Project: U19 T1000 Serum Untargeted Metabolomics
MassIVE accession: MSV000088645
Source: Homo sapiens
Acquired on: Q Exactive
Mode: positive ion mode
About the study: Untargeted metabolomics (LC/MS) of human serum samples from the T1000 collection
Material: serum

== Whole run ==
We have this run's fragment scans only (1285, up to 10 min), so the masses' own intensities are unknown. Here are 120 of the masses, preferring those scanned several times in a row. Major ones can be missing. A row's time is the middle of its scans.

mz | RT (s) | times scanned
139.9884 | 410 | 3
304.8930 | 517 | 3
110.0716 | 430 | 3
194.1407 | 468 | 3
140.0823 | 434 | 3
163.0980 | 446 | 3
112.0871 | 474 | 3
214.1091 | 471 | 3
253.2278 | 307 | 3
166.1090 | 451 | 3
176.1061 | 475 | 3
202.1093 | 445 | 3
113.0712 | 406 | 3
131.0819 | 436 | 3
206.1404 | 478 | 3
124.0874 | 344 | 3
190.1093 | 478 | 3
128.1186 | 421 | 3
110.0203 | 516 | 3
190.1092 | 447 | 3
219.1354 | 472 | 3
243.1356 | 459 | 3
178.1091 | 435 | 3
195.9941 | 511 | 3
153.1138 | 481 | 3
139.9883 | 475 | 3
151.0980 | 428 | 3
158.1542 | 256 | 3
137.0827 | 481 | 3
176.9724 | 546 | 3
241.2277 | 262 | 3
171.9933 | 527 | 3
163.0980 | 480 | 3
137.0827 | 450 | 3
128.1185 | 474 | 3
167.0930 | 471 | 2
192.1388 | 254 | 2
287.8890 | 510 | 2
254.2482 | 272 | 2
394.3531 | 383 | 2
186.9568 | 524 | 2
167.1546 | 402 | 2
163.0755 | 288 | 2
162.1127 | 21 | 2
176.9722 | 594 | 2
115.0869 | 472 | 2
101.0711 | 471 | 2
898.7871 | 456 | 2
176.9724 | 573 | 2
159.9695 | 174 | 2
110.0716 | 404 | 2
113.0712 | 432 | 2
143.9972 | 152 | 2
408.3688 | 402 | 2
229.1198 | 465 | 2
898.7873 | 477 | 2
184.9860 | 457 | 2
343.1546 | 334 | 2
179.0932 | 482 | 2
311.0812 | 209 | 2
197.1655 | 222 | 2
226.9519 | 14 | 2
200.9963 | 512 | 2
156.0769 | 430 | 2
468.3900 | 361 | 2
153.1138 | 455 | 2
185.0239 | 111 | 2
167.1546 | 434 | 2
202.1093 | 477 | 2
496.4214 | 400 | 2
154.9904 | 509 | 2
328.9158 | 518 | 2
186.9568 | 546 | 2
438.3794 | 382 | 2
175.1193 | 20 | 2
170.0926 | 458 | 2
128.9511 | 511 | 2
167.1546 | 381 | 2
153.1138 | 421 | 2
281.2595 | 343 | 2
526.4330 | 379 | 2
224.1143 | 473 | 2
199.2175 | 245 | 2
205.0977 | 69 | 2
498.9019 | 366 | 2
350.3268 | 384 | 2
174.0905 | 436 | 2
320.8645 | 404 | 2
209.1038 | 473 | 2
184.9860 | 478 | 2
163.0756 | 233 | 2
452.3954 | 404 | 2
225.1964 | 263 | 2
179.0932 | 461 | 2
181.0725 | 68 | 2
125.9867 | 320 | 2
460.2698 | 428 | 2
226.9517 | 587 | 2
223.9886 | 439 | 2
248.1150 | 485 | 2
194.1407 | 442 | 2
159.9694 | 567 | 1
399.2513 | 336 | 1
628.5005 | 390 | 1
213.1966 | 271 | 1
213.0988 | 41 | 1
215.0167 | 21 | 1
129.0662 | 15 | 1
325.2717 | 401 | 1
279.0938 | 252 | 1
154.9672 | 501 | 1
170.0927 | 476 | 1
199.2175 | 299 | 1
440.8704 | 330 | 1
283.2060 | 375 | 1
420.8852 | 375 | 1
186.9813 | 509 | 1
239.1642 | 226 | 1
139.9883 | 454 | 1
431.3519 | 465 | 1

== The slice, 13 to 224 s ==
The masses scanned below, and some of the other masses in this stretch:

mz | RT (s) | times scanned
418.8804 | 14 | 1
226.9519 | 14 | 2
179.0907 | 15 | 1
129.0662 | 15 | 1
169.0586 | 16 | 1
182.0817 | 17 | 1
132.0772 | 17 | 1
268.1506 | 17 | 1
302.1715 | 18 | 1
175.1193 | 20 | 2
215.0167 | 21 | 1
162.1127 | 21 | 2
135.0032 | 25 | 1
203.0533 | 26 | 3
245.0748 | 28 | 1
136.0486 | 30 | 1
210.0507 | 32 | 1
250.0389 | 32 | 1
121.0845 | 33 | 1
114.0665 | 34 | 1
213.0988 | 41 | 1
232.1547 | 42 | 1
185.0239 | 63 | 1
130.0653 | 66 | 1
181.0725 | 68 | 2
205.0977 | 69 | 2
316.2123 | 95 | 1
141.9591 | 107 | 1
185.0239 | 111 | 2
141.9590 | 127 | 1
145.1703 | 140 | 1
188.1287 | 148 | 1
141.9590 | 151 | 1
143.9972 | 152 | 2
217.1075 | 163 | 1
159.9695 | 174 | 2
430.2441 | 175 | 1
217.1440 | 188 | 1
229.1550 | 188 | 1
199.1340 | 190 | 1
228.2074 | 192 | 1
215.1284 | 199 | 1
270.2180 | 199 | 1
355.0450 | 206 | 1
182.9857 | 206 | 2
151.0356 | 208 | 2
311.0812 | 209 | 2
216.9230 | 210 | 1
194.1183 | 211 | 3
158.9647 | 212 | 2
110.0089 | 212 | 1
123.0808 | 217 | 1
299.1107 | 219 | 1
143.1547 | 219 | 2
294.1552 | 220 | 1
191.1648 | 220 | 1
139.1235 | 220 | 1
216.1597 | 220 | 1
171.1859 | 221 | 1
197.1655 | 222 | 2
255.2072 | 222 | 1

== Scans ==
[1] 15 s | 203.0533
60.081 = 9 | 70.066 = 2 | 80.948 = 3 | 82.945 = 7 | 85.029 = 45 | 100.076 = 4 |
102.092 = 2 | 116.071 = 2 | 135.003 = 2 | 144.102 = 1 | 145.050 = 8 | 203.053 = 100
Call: Tentative composition C6H12NaO6+. Estimated probability 0.52.
Peak formulas, by exact mass:
203.053 C6H12NaO6+ precursor
145.050 C6H9O4+
85.029 C4H5O2+

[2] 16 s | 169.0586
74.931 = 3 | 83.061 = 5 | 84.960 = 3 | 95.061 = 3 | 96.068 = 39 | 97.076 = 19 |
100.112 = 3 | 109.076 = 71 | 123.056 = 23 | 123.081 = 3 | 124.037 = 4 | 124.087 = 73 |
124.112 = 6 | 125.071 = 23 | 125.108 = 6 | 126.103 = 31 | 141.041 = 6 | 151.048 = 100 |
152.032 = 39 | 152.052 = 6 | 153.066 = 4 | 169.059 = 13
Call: [M+Na]+ of C5H10N2O3: Glutamine, NC(=O)CCC(N)C(=O)O.

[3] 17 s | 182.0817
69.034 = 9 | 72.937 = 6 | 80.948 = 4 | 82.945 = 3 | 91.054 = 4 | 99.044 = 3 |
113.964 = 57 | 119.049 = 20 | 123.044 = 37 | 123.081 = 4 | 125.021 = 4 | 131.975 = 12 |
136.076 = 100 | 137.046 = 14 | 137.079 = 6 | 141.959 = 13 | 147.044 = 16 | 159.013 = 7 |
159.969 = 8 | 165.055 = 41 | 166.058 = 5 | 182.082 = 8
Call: Likely Tyrosine, NC(Cc1ccc(O)cc1)C(=O)O (C9H11NO3, [M+H]+). Estimated probability 0.75.
Structure candidates for C9H11NO3 [M+H]+, most likely first:
Tyrosine, NC(Cc1ccc(O)cc1)C(=O)O 0.75
none of these 0.25
Peak formulas, by exact mass:
182.082 C9H12NO3+ precursor
165.055 C9H9O3+ (NH3 lost)
147.044 C9H7O2+ (H2O + NH3 lost)
136.076 C8H10NO+ tyrosine immonium
123.081 C8H11O+ (CHNO2 lost)
123.044 C7H7O2+ (C2H5NO lost)
119.049 C8H7O+ (CH5NO2 lost)
91.054 C7H7+ benzyl/tropylium
69.034 C4H5O+ (C5H7NO2 lost)

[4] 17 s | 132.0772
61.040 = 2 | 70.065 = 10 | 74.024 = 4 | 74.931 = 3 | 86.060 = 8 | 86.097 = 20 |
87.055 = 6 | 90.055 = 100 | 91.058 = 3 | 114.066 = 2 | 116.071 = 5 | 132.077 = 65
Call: Likely Creatine, CN(CC(=O)O)C(=N)N (C4H9N3O2, [M+H]+). Estimated probability 0.89. Class: Carboxylic acids and derivatives.
Structure candidates for C4H9N3O2 [M+H]+, most likely first:
Creatine, CN(CC(=O)O)C(=N)N 0.89
none of these 0.11
Peak formulas, by exact mass:
132.077 C4H10N3O2+ precursor
90.055 C3H8NO2+ (CH2N2 lost)
87.055 C3H7N2O+ (CH3NO lost)

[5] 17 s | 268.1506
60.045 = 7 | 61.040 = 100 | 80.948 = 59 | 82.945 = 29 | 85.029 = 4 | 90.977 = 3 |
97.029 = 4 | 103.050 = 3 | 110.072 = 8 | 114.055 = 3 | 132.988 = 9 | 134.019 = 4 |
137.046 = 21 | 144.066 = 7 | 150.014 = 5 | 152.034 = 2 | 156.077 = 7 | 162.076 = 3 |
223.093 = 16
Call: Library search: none. No confident formula. Mass differences fit C2H7N to 223.093. Fragments with one fitting formula: 144.066 C6H10NO3+, 60.045 C2H6NO+.

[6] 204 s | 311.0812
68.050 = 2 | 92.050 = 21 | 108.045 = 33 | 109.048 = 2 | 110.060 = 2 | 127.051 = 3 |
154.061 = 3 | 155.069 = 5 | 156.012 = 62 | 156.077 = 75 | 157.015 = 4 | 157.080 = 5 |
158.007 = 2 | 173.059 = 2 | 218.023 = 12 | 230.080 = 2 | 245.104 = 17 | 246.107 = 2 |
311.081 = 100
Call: Putatively Sulfadimethoxine (C12H14N4O4S, [M+H]+): COc1cc(NS(=O)(=O)c2ccc(N)cc2)nc(OC)n1 The spectrum does not separate it from Sulfadoxine (COc1ncnc(NS(=O)(=O)c2ccc(N)cc2)c1OC). Compound class: Benzenoids > Benzene and substituted derivatives.
Peak formulas, by exact mass:
311.081 C12H15N4O4S+ precursor
245.104 C12H13N4O2+ (H2O2S lost)
218.023 C6H8N3O4S+ (C6H7N lost)
156.077 C6H10N3O2+ (C6H5NO2S lost)
156.012 C6H6NO2S+ (C6H9N3O2 lost)
154.061 C6H8N3O2+ (C6H7NO2S lost)
127.051 C5H7N2O2+ (C7H8N2O2S lost)
110.060 C6H8NO+
108.045 C6H6NO+
92.050 C6H6N+

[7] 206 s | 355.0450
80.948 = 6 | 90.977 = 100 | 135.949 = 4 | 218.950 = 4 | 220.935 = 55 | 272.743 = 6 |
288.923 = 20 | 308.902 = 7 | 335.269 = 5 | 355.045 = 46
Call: Appears at about the same time as scan 6, and the two masses fit one molecule, C12H14N4O4S, as [M+H]+ there and [M+2Na-H]+ here. From this scan alone: Reads as inorganic or metal-containing ion. Estimated probability 0.80.

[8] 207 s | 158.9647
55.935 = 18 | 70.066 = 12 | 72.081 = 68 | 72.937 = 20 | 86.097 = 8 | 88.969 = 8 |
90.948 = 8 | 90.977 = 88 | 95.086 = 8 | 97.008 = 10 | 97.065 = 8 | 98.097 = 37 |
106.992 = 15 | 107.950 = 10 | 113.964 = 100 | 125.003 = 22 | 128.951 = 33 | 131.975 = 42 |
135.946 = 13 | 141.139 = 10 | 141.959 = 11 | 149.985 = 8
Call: Reads as salt cluster ion. Estimated probability 0.80.

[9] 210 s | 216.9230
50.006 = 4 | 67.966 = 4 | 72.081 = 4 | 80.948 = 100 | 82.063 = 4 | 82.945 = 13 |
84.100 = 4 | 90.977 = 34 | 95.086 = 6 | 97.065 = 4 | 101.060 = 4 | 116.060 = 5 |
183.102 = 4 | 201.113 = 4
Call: Probably not a sample metabolite as such: salt cluster ion, C2O2ClF3Na3+. Estimated probability 0.97.

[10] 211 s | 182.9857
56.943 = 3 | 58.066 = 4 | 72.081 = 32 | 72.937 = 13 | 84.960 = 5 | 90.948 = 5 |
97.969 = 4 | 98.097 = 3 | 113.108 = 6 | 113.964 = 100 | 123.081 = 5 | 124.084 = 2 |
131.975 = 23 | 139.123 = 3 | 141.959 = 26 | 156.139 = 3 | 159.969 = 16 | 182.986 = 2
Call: Probably not a sample metabolite as such: iron adduct ion, FeC5H7N2O2+. Estimated probability 0.82.

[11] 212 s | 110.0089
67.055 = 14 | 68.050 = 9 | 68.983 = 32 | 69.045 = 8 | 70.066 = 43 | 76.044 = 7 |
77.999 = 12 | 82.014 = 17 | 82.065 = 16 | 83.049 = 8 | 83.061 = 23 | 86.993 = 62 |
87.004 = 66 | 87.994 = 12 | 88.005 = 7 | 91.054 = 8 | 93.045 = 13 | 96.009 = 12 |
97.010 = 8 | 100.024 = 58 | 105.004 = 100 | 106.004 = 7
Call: Probably not a sample metabolite as such: magnesium adduct ion, MgC3H4NO2+. Estimated probability 0.88.

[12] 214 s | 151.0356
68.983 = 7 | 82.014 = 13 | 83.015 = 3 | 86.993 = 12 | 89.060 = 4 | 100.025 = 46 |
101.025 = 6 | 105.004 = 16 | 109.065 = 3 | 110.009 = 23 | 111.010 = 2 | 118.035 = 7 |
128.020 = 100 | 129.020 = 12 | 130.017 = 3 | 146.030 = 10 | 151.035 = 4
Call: Probably not a sample metabolite as such: magnesium adduct ion, MgC5H7N2O2+. Estimated probability 0.79.

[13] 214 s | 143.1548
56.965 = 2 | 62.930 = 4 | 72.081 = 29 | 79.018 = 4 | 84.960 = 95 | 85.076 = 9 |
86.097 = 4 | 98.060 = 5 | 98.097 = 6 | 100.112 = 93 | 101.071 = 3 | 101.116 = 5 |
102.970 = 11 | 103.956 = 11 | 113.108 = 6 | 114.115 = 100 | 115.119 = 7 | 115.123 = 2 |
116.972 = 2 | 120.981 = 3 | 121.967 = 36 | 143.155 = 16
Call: Likely formula C8H18N2 ([M+H]+, ion C8H19N2+). Estimated probability 0.75.
Peak formulas, by exact mass:
143.155 C8H19N2+ precursor
113.108 C6H13N2+ (C2H6 lost)
100.112 C6H14N+ (C2H5N lost)
98.097 C6H12N+ (C2H7N lost)
85.076 C4H9N2+ (C4H10 lost)
72.081 C4H10N+ (C4H9N lost)

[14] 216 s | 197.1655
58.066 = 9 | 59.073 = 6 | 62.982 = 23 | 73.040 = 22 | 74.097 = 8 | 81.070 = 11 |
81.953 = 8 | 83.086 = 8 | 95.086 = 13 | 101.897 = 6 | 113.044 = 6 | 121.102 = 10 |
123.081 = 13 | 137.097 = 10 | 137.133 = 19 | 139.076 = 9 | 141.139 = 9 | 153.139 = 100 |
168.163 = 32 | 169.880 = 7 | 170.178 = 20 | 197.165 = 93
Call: Tentative composition C11H21N2O+. A better scan would help confirm this. Estimated probability 0.69.
Peak formulas, by exact mass:
197.165 C11H21N2O+ precursor
153.139 C9H17N2+ (C2H4O lost)
141.139 C8H17N2+ (C3H4O lost)
137.133 C10H17+ (CH4N2O lost)
137.097 C9H13O+ (C2H8N2 lost)
123.081 C8H11O+ (C3H10N2 lost)
121.102 C9H13+ (C2H8N2O lost)
95.086 C7H11+ (C4H10N2O lost)
83.086 C6H11+ (C5H10N2O lost)
81.070 C6H9+ (C5H12N2O lost)
74.097 C4H12N+ (C7H9NO lost)
73.040 C2H5N2O+ (C9H16 lost)
58.066 C3H8N+ (C8H13NO lost)

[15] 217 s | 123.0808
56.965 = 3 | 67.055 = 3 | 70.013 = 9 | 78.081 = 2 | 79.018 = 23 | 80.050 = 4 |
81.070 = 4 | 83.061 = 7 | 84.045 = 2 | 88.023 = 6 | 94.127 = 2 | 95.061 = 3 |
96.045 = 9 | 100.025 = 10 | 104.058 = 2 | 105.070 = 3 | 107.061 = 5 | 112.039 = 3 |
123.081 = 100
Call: Likely formula C8H10O ([M+H]+, ion C8H11O+).

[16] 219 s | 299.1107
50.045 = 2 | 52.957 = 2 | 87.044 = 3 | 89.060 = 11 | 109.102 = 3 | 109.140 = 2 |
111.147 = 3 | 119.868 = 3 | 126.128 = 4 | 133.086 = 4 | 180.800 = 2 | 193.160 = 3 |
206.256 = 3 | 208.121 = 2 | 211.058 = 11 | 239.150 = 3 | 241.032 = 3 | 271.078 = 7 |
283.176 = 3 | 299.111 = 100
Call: Tentatively Triethyl citrate, CCOC(=O)CC(O)(CC(=O)OCC)C(=O)OCC (C12H20O7, [M+Na]+).

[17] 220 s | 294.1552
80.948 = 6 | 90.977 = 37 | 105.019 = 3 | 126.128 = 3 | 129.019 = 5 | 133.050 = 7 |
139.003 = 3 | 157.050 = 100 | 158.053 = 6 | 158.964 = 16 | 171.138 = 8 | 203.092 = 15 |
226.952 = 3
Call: Elutes with scan 16, and the two masses fit one molecule, C12H20O7, as [M+Na]+ there and [M+NH4]+ here. Likely Triethyl citrate, CCOC(=O)CC(O)(CC(=O)OCC)C(=O)OCC (C12H20O7, [M+NH4]+). Estimated probability 0.89. Class: Carboxylic acids and derivatives.
Structure candidates for C12H20O7 [M+NH4]+, most likely first:
Triethyl citrate, CCOC(=O)CC(O)(CC(=O)OCC)C(=O)OCC 0.89
none of these 0.11
Peak formulas, by exact mass:
203.092 C9H15O5+ (C3H9NO2 lost)
171.138 C10H19O2+ (C2H5NO5 lost)
157.050 C7H9O4+
133.050 C5H9O4+ (C7H15NO3 lost)
129.019 C5H5O4+

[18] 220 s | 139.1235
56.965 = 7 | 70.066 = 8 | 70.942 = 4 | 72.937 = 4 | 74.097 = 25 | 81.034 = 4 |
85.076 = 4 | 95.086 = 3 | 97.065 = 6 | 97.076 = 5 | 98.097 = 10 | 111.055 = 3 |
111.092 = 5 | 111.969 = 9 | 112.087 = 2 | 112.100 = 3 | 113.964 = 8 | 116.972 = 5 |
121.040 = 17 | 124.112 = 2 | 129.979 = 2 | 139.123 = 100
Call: Tentative composition C8H15N2+. This spectrum alone may not be enough to confirm it.

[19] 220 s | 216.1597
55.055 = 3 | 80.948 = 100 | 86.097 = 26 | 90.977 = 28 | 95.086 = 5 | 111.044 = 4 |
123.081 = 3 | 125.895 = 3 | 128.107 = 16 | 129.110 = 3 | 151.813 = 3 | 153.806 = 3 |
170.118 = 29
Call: Ion formula C11H22NO3+; adduct and structure open. Much of the strong signal is not assigned to this ion.

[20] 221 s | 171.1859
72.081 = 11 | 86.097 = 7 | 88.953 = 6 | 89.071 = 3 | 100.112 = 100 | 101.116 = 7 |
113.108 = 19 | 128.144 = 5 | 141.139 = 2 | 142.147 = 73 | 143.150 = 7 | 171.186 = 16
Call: Likely formula C10H22N2 ([M+H]+, ion C10H23N2+). Estimated probability 0.89.
Structure candidates for C10H22N2 [M+H]+, most likely first:
N,N,N',N'-tetraethylethene-1,2-diamine, CCN(C=CN(CC)CC)CC 0.17
none of these 0.83
Peak formulas, by exact mass:
171.186 C10H23N2+ precursor
128.144 C8H18N+ (C2H5N lost)
113.108 C6H13N2+ (C4H10 lost)
100.112 C6H14N+ (C4H9N lost)
86.097 C5H12N+ (C5H11N lost)
72.081 C4H10N+ (C6H13N lost)

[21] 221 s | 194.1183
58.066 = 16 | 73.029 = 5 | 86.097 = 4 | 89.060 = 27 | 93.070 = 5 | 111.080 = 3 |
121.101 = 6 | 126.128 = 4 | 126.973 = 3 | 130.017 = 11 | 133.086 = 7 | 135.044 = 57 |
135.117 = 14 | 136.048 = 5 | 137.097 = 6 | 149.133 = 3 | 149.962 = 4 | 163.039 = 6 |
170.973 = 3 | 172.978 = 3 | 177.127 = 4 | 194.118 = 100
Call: Tentative composition C11H16NO2+. Estimated probability 0.66.
Structure candidates for C11H16NO2 [M]+, most likely first:
(3-carboxyphenyl)methyl-trimethylazanium, C[N+](C)(C)Cc1cccc(C(=O)O)c1 0.38
(4-carboxyphenyl)methyl-trimethylazanium, C[N+](C)(C)Cc1ccc(C(=O)O)cc1 0.05
none of these 0.57
Peak formulas, by exact mass:
194.118 C11H16NO2+ precursor
137.097 C9H13O+ (C2H3NO lost)
135.117 C10H15+ (CHNO2 lost)
135.044 C8H7O2+ (C3H9N lost)
121.101 C9H13+ (C2H3NO2 lost)
111.080 C7H11O+ (C4H5NO lost)
93.070 C7H9+ (C4H7NO2 lost)
86.097 C5H12N+ (C6H4O2 lost)
73.029 C3H5O2+ (C8H11N lost)
58.066 C3H8N+ (C8H8O2 lost)

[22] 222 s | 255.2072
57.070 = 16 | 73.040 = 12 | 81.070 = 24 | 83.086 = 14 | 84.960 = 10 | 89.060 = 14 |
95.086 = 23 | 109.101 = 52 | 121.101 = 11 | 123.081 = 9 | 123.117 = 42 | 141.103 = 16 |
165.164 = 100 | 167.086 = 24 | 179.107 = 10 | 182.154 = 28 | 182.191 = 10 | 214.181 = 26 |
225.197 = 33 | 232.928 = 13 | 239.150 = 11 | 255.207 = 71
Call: Tentative composition C14H27N2O2+. Estimated probability 0.85.
Peak formulas, by exact mass:
255.207 C14H27N2O2+ precursor
225.197 C13H25N2O+ (CH2O lost)
214.181 C12H24NO2+ (C2H3N lost)
182.191 C12H24N+ (C2H3NO2 lost)
182.154 C11H20NO+ (C3H7NO lost)
165.164 C12H21+ (C2H6N2O2 lost)
141.103 C7H13N2O+ (C7H14O lost)
123.117 C9H15+ (C5H12N2O2 lost)
123.081 C8H11O+ (C6H16N2O lost)
121.101 C9H13+ (C5H14N2O2 lost)
109.101 C8H13+ (C6H14N2O2 lost)
95.086 C7H11+ (C7H16N2O2 lost)
83.086 C6H11+ (C8H16N2O2 lost)
81.070 C6H9+ (C8H18N2O2 lost)
73.040 C2H5N2O+ (C12H22O lost)
57.070 C4H9+ (C10H18N2O2 lost)

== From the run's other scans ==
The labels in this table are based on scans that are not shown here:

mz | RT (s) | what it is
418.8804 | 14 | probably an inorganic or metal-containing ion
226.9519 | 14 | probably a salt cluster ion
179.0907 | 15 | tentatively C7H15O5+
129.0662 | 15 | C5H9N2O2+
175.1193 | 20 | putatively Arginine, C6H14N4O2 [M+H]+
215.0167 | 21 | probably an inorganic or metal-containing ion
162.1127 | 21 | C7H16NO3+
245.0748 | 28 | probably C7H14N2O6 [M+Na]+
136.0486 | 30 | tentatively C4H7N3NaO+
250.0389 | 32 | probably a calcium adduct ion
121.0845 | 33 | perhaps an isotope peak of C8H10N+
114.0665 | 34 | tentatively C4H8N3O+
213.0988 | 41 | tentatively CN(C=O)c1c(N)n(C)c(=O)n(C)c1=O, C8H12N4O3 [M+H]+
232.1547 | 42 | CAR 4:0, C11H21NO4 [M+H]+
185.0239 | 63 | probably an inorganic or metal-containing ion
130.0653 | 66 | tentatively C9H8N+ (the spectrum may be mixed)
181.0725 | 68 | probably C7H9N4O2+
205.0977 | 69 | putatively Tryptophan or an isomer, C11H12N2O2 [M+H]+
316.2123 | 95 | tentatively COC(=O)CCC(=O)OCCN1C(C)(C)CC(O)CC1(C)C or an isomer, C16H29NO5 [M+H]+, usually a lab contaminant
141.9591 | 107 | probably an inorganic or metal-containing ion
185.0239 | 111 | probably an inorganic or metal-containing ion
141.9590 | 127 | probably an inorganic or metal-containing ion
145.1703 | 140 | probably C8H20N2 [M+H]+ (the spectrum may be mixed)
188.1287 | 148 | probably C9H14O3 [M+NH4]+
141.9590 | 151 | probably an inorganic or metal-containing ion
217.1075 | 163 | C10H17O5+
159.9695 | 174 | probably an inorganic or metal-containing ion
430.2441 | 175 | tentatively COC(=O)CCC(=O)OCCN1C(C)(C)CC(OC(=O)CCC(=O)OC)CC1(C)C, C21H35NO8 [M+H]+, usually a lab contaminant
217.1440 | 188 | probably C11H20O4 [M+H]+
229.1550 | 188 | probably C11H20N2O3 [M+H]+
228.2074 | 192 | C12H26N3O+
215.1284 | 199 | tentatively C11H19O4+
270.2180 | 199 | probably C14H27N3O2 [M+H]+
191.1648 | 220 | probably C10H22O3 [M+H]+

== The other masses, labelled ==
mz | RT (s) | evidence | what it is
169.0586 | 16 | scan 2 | likely Glutamine, C5H10N2O3 [M+Na]+
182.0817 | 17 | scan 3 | likely Tyrosine, C9H11NO3 [M+H]+
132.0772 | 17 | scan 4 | likely Creatine, C4H9N3O2 [M+H]+
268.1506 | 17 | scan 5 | no label
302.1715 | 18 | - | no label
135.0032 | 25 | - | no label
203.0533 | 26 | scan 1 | tentatively C6H12NaO6+
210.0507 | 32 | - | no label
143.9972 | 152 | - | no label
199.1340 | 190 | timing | probably [M+H-H2O]+ of the molecule that gives 217.1440 (C11H20O4)
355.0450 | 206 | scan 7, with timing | probably [M+2Na-H]+ of the molecule that gives 311.0812 (putatively Sulfadimethoxine or an isomer), often an added standard
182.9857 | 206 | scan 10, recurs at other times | probably an iron adduct ion (perhaps background, or a peak's tail)
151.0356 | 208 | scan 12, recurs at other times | probably a magnesium adduct ion (perhaps background, or a peak's tail)
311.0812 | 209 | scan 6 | putatively Sulfadimethoxine or an isomer, C12H14N4O4S [M+H]+, often an added standard
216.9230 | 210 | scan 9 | probably a salt cluster ion
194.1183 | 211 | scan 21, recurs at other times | tentatively C11H16NO2+ (perhaps background, or a peak's tail)
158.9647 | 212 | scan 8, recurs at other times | probably a salt cluster ion (perhaps background, or a peak's tail)
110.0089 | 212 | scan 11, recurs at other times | probably a magnesium adduct ion (perhaps background, or a peak's tail)
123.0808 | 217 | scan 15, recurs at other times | probably C8H10O [M+H]+ (perhaps background, or a peak's tail)
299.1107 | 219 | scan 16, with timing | probably [M+Na]+ of the molecule that gives 294.1552 (likely Triethyl citrate), usually a lab contaminant
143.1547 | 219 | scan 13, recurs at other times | probably C8H18N2 [M+H]+ (perhaps background, or a peak's tail)
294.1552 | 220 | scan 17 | likely Triethyl citrate, C12H20O7 [M+NH4]+, usually a lab contaminant
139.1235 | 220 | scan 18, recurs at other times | tentatively C8H15N2+ (perhaps background, or a peak's tail)
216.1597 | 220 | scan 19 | probably C11H22NO3+ (the spectrum may be mixed)
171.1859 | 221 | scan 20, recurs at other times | probably C10H22N2 [M+H]+ (perhaps background, or a peak's tail)
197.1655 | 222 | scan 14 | tentatively C11H21N2O+
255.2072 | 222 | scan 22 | tentatively C14H27N2O2+

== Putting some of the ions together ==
- At 188 s, 2 masses probably come from one molecule, C11H20O4: 217.1440 [M+H]+ and 199.1340 [M+H-H2O]+.
- At 209 s, 2 masses probably come from one molecule, putatively Sulfadimethoxine or an isomer (C12H14N4O4S), often an added standard: 311.0812 [M+H]+ and 355.0450 [M+2Na-H]+.
- At 220 s, 2 masses probably come from one molecule, likely Triethyl citrate (C12H20O7), usually a lab contaminant: 294.1552 [M+NH4]+ and 299.1107 [M+Na]+.